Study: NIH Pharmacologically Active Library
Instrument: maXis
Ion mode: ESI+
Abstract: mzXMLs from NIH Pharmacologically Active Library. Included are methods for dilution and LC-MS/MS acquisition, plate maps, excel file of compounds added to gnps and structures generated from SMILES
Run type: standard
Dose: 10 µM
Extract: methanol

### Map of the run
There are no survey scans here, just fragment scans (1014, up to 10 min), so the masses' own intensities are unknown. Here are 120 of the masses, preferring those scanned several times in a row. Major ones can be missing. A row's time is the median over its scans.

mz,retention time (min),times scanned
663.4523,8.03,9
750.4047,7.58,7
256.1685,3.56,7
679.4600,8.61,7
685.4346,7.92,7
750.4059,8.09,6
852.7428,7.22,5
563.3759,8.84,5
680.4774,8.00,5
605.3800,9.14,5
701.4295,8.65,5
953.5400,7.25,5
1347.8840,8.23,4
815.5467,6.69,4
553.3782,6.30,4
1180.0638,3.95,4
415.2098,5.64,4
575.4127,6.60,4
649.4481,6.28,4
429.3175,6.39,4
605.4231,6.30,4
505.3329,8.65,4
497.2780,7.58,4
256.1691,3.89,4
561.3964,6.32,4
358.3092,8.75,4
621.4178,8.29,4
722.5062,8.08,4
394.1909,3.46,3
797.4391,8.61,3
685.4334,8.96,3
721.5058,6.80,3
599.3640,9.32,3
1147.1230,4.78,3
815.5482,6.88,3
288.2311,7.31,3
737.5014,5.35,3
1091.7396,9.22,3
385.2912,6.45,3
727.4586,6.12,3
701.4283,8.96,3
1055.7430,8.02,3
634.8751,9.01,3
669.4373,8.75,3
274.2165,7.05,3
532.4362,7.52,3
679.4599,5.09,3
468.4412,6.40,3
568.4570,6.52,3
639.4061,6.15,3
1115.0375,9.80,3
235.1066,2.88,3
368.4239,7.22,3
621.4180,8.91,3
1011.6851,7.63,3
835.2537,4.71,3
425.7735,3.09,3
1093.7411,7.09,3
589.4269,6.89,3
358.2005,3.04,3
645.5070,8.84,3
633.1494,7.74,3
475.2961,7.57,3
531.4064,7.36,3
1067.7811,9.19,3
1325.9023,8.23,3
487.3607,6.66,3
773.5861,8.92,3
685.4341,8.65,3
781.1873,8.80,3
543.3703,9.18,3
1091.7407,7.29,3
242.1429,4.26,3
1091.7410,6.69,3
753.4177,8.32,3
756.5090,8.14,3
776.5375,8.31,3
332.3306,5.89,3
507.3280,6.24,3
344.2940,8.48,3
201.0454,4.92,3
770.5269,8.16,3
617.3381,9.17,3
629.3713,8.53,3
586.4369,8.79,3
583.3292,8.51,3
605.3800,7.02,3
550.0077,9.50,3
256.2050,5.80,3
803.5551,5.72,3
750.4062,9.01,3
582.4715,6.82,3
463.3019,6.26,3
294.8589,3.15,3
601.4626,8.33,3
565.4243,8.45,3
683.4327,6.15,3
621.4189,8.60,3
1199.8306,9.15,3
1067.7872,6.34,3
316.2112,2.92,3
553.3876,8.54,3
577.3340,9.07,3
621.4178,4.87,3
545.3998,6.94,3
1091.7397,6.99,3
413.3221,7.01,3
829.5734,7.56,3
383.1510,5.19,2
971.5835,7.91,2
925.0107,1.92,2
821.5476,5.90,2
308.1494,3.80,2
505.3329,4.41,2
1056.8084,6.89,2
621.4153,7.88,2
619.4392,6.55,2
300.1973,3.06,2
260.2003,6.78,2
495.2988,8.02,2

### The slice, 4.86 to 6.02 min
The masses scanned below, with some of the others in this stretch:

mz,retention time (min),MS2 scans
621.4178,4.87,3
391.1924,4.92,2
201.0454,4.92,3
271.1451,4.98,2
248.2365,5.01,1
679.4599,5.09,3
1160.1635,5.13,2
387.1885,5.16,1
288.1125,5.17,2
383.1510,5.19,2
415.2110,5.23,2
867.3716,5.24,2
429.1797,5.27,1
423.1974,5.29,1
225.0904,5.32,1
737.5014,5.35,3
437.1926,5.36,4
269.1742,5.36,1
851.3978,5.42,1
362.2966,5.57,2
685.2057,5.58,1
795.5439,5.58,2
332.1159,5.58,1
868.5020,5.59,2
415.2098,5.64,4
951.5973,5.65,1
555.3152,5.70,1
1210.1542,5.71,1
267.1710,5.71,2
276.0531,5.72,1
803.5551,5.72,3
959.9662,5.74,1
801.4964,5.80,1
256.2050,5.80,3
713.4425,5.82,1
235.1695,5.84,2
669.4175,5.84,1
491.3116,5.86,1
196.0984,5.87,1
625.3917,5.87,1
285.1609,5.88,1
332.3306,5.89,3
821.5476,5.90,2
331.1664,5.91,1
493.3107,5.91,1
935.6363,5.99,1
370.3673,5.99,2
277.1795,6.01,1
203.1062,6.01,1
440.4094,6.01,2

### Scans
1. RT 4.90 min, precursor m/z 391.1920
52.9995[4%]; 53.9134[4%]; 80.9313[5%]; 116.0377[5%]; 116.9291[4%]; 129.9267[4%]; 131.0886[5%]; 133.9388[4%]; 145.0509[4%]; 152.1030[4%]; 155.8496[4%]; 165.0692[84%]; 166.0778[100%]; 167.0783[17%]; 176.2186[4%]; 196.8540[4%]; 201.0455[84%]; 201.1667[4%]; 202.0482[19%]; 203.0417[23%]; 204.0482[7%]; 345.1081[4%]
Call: Likely Meclizine, Cc1cccc(CN2CCN(C(c3ccccc3)c3ccc(Cl)cc3)CC2)c1 (C25H27ClN2, [M+H]+). Confidence 0.84. Likely class: Benzene and substituted derivatives.
Fragment ions:
  m/z 145.0509 C6H10ClN2+
  m/z 165.0692 C13H9+
Chance of each structure for C25H27ClN2 [M+H]+:
  Meclizine, Cc1cccc(CN2CCN(C(c3ccccc3)c3ccc(Cl)cc3)CC2)c1 (0.84)
  Cc1ccccc1CN1CCN(C(c2ccccc2)c2ccc(Cl)cc2)CC1 (0.03)
  none of these (0.13)

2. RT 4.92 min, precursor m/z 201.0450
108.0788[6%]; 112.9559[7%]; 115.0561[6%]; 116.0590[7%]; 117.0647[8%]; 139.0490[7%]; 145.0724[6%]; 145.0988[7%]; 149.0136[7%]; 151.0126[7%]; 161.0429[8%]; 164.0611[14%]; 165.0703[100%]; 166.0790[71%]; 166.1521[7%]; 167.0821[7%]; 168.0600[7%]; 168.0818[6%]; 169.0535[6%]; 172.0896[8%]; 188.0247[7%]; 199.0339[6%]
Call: Best ion formula, uncertain: C13H10Cl+. Confidence 0.73.
Fragment ions:
  m/z 149.0136 C9H6Cl+ (C4H4 lost)
  m/z 165.0703 C13H9+ (HCl lost)
Chance of each structure for C13H11ClO [M+H-H2O]+:
  4-Chlorobenzhydrol, OC(c1ccccc1)c1ccc(Cl)cc1 (0.25)
  none of these (0.75)

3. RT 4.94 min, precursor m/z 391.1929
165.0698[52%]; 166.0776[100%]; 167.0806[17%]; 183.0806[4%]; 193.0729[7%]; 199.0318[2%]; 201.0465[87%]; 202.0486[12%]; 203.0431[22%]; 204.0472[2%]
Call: Likely Meclizine, Cc1cccc(CN2CCN(C(c3ccccc3)c3ccc(Cl)cc3)CC2)c1 (C25H27ClN2, [M+H]+). Confidence 0.86. Likely class: Benzene and substituted derivatives.
Fragment ions:
  m/z 165.0698 C13H9+
Chance of each structure for C25H27ClN2 [M+H]+:
  Meclizine, Cc1cccc(CN2CCN(C(c3ccccc3)c3ccc(Cl)cc3)CC2)c1 (0.86)
  Cc1ccccc1CN1CCN(C(c2ccccc2)c2ccc(Cl)cc2)CC1 (0.03)
  none of these (0.11)

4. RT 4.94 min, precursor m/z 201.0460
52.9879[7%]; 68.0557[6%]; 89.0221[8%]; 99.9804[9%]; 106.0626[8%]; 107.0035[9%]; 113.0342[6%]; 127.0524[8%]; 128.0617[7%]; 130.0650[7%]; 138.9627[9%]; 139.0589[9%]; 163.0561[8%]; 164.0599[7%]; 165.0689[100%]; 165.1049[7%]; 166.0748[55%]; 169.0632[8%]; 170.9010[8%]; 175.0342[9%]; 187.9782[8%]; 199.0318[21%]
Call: Best ion formula, uncertain: C13H10Cl+. Confidence 0.68.
Fragment ions:
  m/z 127.0524 C10H7+ (C3H3Cl lost)
  m/z 165.0689 C13H9+ (HCl lost)
Chance of each structure for C13H11ClO [M+H-H2O]+:
  4-Chlorobenzhydrol, OC(c1ccccc1)c1ccc(Cl)cc1 (0.12)
  none of these (0.88)

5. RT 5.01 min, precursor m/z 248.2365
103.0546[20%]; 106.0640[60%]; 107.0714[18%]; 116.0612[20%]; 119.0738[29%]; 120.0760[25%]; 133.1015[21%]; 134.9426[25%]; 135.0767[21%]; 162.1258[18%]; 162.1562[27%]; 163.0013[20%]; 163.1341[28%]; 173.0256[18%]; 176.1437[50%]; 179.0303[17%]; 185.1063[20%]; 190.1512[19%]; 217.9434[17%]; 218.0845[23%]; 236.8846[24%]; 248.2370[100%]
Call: Best ion formula, uncertain: C17H30N+. Some main peaks are unassigned, so the spectrum may be mixed.

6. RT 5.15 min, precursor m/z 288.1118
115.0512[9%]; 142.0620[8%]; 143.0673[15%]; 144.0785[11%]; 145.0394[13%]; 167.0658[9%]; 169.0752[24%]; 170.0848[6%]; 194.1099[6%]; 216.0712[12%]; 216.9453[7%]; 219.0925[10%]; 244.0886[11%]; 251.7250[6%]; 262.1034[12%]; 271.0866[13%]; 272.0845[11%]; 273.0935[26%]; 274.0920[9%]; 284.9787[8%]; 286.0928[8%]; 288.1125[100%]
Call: Best ion formula, uncertain: C18H14N3O+.

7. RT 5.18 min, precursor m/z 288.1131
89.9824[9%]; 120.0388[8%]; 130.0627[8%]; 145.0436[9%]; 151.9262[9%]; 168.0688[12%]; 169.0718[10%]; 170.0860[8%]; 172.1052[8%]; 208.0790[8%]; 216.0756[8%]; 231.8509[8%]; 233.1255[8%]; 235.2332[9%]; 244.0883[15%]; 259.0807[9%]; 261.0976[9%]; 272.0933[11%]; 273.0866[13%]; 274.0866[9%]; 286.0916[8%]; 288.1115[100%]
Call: [M+H]+ of C18H13N3O; a weak lead is Rutaecarpine, O=c1c2ccccc2nc2n1CCc1c-2[nH]c2ccccc12 or something close to it.

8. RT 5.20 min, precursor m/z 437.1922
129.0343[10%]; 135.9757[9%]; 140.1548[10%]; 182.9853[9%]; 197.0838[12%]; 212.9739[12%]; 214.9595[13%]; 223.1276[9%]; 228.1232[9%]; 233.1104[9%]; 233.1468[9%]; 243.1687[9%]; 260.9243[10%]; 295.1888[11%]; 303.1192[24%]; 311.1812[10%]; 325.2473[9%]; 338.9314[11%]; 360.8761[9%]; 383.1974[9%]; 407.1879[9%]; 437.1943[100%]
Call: Best ion formula, uncertain: C24H30NaO6+. This ion alone may not settle the call.

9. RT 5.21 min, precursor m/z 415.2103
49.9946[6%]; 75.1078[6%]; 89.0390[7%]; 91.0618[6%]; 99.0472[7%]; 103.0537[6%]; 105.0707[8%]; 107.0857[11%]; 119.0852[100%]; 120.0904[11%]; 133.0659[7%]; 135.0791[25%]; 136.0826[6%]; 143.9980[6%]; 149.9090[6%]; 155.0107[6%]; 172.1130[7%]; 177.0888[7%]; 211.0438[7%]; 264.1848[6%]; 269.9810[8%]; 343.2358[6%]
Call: Composition C24H31O6+; not identified further. Confidence 0.92.
Fragment ions:
  m/z 89.0390 C7H5+
  m/z 103.0537 C8H7+
  m/z 105.0707 C8H9+
  m/z 107.0857 C8H11+
  m/z 119.0852 C9H11+
  m/z 133.0659 C9H9O+
  m/z 135.0791 C9H11O+
  m/z 177.0888 C11H13O2+
Chance of each structure:
  COCC(Cc1ccc(OC)c(OC)c1)C(COC)Cc1cc(OC)c2c(c1)OCO2 as [M+H-H2O]+ (0.19)
  Dimethyldibenzylidene sorbitol, Cc1ccc(C2OC3COC(c4ccc(C)c(C)c4)OC3C(C(O)CO)O2)cc1C as [M+H]+ (0.04)
  none of these (0.77)

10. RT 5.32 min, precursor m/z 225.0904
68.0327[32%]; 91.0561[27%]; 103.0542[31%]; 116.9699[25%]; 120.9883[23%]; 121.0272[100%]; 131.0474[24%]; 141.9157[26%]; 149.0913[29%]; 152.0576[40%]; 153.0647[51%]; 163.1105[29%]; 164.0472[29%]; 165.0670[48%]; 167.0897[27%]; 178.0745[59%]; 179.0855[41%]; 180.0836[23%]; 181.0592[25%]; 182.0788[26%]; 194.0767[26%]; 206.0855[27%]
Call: Composition C15H13O2+; not identified further. Some main peaks are unassigned, so the spectrum may be mixed.

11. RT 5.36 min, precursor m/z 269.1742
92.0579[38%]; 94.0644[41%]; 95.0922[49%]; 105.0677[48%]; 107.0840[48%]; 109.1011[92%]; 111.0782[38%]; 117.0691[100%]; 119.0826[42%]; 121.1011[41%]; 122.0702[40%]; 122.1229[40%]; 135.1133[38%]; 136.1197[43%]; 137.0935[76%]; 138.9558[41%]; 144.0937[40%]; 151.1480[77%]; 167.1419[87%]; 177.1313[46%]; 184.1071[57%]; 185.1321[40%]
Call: Best ion formula, uncertain: C15H25O4+. Some main peaks are unassigned, so the spectrum may be mixed.

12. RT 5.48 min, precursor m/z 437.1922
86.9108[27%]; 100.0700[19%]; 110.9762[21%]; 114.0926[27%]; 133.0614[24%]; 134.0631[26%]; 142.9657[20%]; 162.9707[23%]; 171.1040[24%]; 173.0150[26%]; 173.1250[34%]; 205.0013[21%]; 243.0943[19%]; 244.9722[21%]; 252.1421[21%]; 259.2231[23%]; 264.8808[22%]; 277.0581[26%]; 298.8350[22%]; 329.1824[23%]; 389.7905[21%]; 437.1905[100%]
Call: Best ion formula, uncertain: C24H30NaO6+. This ion alone may not settle the call. Some main peaks are unassigned, so the spectrum may be mixed.

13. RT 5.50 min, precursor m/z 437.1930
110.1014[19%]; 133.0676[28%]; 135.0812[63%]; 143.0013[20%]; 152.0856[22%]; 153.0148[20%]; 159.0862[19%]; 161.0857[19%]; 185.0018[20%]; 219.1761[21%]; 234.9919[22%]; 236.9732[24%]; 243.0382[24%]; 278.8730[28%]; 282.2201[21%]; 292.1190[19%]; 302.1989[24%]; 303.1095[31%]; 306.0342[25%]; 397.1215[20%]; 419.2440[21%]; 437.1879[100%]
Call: Best ion formula, uncertain: C24H30NaO6+. This ion alone may not settle the call. Some main peaks are unassigned, so the spectrum may be mixed.

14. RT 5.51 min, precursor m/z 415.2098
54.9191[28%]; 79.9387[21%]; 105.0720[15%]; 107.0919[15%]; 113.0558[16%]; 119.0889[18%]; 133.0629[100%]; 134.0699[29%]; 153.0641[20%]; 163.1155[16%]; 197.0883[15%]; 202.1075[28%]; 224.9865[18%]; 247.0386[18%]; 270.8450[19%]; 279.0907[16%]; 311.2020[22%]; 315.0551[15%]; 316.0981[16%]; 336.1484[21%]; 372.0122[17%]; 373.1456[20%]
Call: Best ion formula, uncertain: C22H32NaO6+. This scan alone may not settle the call. Some main peaks are unassigned, so the spectrum may be mixed.

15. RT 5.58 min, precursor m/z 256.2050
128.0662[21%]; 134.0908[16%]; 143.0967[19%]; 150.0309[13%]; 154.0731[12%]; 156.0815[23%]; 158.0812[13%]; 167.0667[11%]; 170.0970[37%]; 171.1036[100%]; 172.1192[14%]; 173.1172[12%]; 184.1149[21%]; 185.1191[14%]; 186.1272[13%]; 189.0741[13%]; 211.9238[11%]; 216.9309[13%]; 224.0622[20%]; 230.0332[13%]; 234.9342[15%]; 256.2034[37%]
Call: C18H26N+; most likely C18H25N as [M+H]+. No structure assigned. Some main peaks are unassigned, so the spectrum may be mixed.

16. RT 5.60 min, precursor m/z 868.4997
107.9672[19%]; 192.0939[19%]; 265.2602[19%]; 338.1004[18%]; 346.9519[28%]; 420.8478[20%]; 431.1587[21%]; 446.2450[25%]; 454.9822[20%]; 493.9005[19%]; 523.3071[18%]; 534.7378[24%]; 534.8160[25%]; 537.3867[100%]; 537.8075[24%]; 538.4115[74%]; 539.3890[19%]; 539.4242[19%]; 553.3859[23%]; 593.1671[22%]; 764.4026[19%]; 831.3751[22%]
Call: Best ion formula, uncertain: C45H74NO15+. This scan alone may not settle the call. Confidence 0.72.
Fragment ions:
  m/z 338.1004 C19H16NO5+
  m/z 446.2450 C32H32NO+
  m/z 523.3071 C25H47O11+
  m/z 538.4115 C31H56NO6+
  m/z 539.3890 C31H55O7+
  m/z 539.4242 C32H59O6+
  m/z 553.3859 C35H53O5+

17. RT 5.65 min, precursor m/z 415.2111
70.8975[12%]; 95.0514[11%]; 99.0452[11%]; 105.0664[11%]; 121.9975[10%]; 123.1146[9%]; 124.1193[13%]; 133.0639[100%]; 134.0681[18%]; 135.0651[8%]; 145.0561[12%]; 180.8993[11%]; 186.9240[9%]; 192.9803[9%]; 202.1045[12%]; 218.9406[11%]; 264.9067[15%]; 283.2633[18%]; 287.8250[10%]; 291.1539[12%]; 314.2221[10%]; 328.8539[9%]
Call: Best ion formula, uncertain: C24H31O6+. This scan alone may not settle the call. Some main peaks are unassigned, so the spectrum may be mixed.

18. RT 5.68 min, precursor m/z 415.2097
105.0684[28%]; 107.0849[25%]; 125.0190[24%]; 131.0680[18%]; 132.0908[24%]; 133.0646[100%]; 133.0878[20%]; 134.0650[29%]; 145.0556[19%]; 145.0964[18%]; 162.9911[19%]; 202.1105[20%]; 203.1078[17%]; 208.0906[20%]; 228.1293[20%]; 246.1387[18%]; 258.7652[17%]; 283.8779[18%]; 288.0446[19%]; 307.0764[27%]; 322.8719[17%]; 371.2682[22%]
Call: Best ion formula, uncertain: C24H31O6+. This scan alone may not settle the call. Some main peaks are unassigned, so the spectrum may be mixed.

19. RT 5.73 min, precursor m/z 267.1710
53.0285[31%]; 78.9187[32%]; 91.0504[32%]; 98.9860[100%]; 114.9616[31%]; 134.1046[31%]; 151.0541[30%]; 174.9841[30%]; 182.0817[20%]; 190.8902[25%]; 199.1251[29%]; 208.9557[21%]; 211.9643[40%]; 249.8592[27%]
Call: Best ion formula, uncertain: C12H28O4P+. This scan alone may not settle the call. Some main peaks are unassigned, so the spectrum may be mixed.

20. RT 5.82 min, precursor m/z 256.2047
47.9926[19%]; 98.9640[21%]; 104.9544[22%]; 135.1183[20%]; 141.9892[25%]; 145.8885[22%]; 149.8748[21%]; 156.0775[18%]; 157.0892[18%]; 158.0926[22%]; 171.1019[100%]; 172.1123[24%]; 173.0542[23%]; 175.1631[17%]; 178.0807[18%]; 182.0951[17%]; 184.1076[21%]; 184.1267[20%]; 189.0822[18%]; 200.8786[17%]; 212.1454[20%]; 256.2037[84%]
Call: Best ion formula, uncertain: C18H26N+. This scan alone may not settle the call. Some main peaks are unassigned, so the spectrum may be mixed.

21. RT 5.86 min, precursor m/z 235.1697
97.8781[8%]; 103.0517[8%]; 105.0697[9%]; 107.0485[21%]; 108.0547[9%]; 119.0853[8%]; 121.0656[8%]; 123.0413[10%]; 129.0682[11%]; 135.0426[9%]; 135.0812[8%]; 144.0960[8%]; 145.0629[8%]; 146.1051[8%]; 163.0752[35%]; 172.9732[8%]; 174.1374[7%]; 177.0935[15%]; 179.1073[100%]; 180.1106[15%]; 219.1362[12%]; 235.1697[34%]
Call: C15H23O2+; most likely C15H22O2 as [M+H]+. No structure assigned. Confidence 0.80.
Fragment ions:
  m/z 105.0697 C8H9+
  m/z 107.0485 C7H7O+
  m/z 119.0853 C9H11+
  m/z 121.0656 C8H9O+
  m/z 129.0682 C10H9+
  m/z 135.0426 C8H7O2+
  m/z 135.0812 C9H11O+
  m/z 163.0752 C10H11O2+ (C5H12 lost)
  m/z 179.1073 C11H15O2+ (C4H8 lost)
  m/z 219.1362 C14H19O2+ (CH4 lost)
  m/z 235.1697 precursor

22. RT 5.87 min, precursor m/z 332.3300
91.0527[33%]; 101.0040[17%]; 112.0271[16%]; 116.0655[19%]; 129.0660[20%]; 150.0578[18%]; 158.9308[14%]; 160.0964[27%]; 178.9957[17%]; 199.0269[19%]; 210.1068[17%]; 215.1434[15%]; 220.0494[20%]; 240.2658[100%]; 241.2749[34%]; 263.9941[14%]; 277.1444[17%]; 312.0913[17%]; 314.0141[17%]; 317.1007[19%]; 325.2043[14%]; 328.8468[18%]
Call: [M]+ of C23H42N; a weak lead is Benzyl-dimethyl-tetradecylammonium, CCCCCCCCCCCCCC[N+](C)(C)Cc1ccccc1 or something close to it. Some main peaks are unassigned, so the spectrum may be mixed.

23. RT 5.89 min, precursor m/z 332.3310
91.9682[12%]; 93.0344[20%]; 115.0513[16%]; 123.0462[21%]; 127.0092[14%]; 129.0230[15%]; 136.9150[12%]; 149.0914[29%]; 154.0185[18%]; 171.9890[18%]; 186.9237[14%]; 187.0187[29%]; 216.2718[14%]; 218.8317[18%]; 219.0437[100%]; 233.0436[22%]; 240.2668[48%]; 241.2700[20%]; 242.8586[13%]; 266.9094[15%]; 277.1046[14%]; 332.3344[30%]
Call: Best ion formula, uncertain: C23H42N+. Some main peaks are unassigned, so the spectrum may be mixed.

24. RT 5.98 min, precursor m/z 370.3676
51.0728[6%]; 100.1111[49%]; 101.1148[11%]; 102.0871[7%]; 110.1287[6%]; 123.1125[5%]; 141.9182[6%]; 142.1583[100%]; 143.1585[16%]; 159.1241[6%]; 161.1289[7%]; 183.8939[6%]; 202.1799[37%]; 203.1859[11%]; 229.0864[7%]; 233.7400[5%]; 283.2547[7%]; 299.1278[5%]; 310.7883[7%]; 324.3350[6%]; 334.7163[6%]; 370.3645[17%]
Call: Best ion formula, uncertain: C23H48NO2+. Confidence 0.60.
Fragment ions:
  m/z 100.1111 C6H14N+
  m/z 142.1583 C9H20N+
  m/z 202.1799 C11H24NO2+
  m/z 370.3645 precursor

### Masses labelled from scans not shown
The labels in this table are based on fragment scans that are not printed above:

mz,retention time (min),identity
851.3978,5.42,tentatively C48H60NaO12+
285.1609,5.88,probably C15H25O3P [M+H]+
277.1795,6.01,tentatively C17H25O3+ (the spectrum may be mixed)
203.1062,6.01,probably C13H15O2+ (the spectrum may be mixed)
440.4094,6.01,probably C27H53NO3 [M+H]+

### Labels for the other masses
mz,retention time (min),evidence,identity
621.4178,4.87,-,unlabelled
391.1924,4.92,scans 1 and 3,"likely Meclizine, C25H27ClN2 [M+H]+"
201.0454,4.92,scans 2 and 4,tentatively C13H10Cl+
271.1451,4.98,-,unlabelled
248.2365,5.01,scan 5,tentatively C17H30N+ (the spectrum may be mixed)
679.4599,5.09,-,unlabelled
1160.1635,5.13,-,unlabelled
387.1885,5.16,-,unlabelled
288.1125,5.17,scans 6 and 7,"tentatively Rutaecarpine or an isomer, C18H13N3O [M+H]+"
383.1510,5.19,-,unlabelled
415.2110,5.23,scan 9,C24H31O6+
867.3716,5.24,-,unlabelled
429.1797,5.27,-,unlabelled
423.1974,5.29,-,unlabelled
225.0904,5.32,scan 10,probably C15H13O2+ (the spectrum may be mixed)
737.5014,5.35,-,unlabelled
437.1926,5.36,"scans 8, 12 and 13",tentatively C24H30NaO6+
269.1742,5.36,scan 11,tentatively C15H25O4+ (the spectrum may be mixed)
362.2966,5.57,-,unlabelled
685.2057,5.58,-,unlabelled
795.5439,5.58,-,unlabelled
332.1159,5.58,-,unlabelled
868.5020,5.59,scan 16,tentatively C45H74NO15+
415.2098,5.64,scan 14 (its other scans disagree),tentatively C22H32NaO6+ (the spectrum may be mixed)
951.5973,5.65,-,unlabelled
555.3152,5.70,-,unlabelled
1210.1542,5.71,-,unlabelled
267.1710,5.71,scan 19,tentatively C12H28O4P+ (the spectrum may be mixed)
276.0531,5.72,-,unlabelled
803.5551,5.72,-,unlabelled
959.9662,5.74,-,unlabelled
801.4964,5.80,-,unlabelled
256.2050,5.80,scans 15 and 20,probably C18H25N [M+H]+ (the spectrum may be mixed)
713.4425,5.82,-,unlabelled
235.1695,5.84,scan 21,probably C15H22O2 [M+H]+
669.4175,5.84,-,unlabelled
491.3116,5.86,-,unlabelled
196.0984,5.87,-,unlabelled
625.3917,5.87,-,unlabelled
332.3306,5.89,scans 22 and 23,"tentatively Benzyl-dimethyl-tetradecylammonium or an isomer, C23H42N [M]+ (the spectrum may be mixed), usually a lab contaminant"
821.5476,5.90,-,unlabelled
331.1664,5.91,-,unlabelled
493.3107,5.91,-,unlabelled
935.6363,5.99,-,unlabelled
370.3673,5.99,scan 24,tentatively C23H48NO2+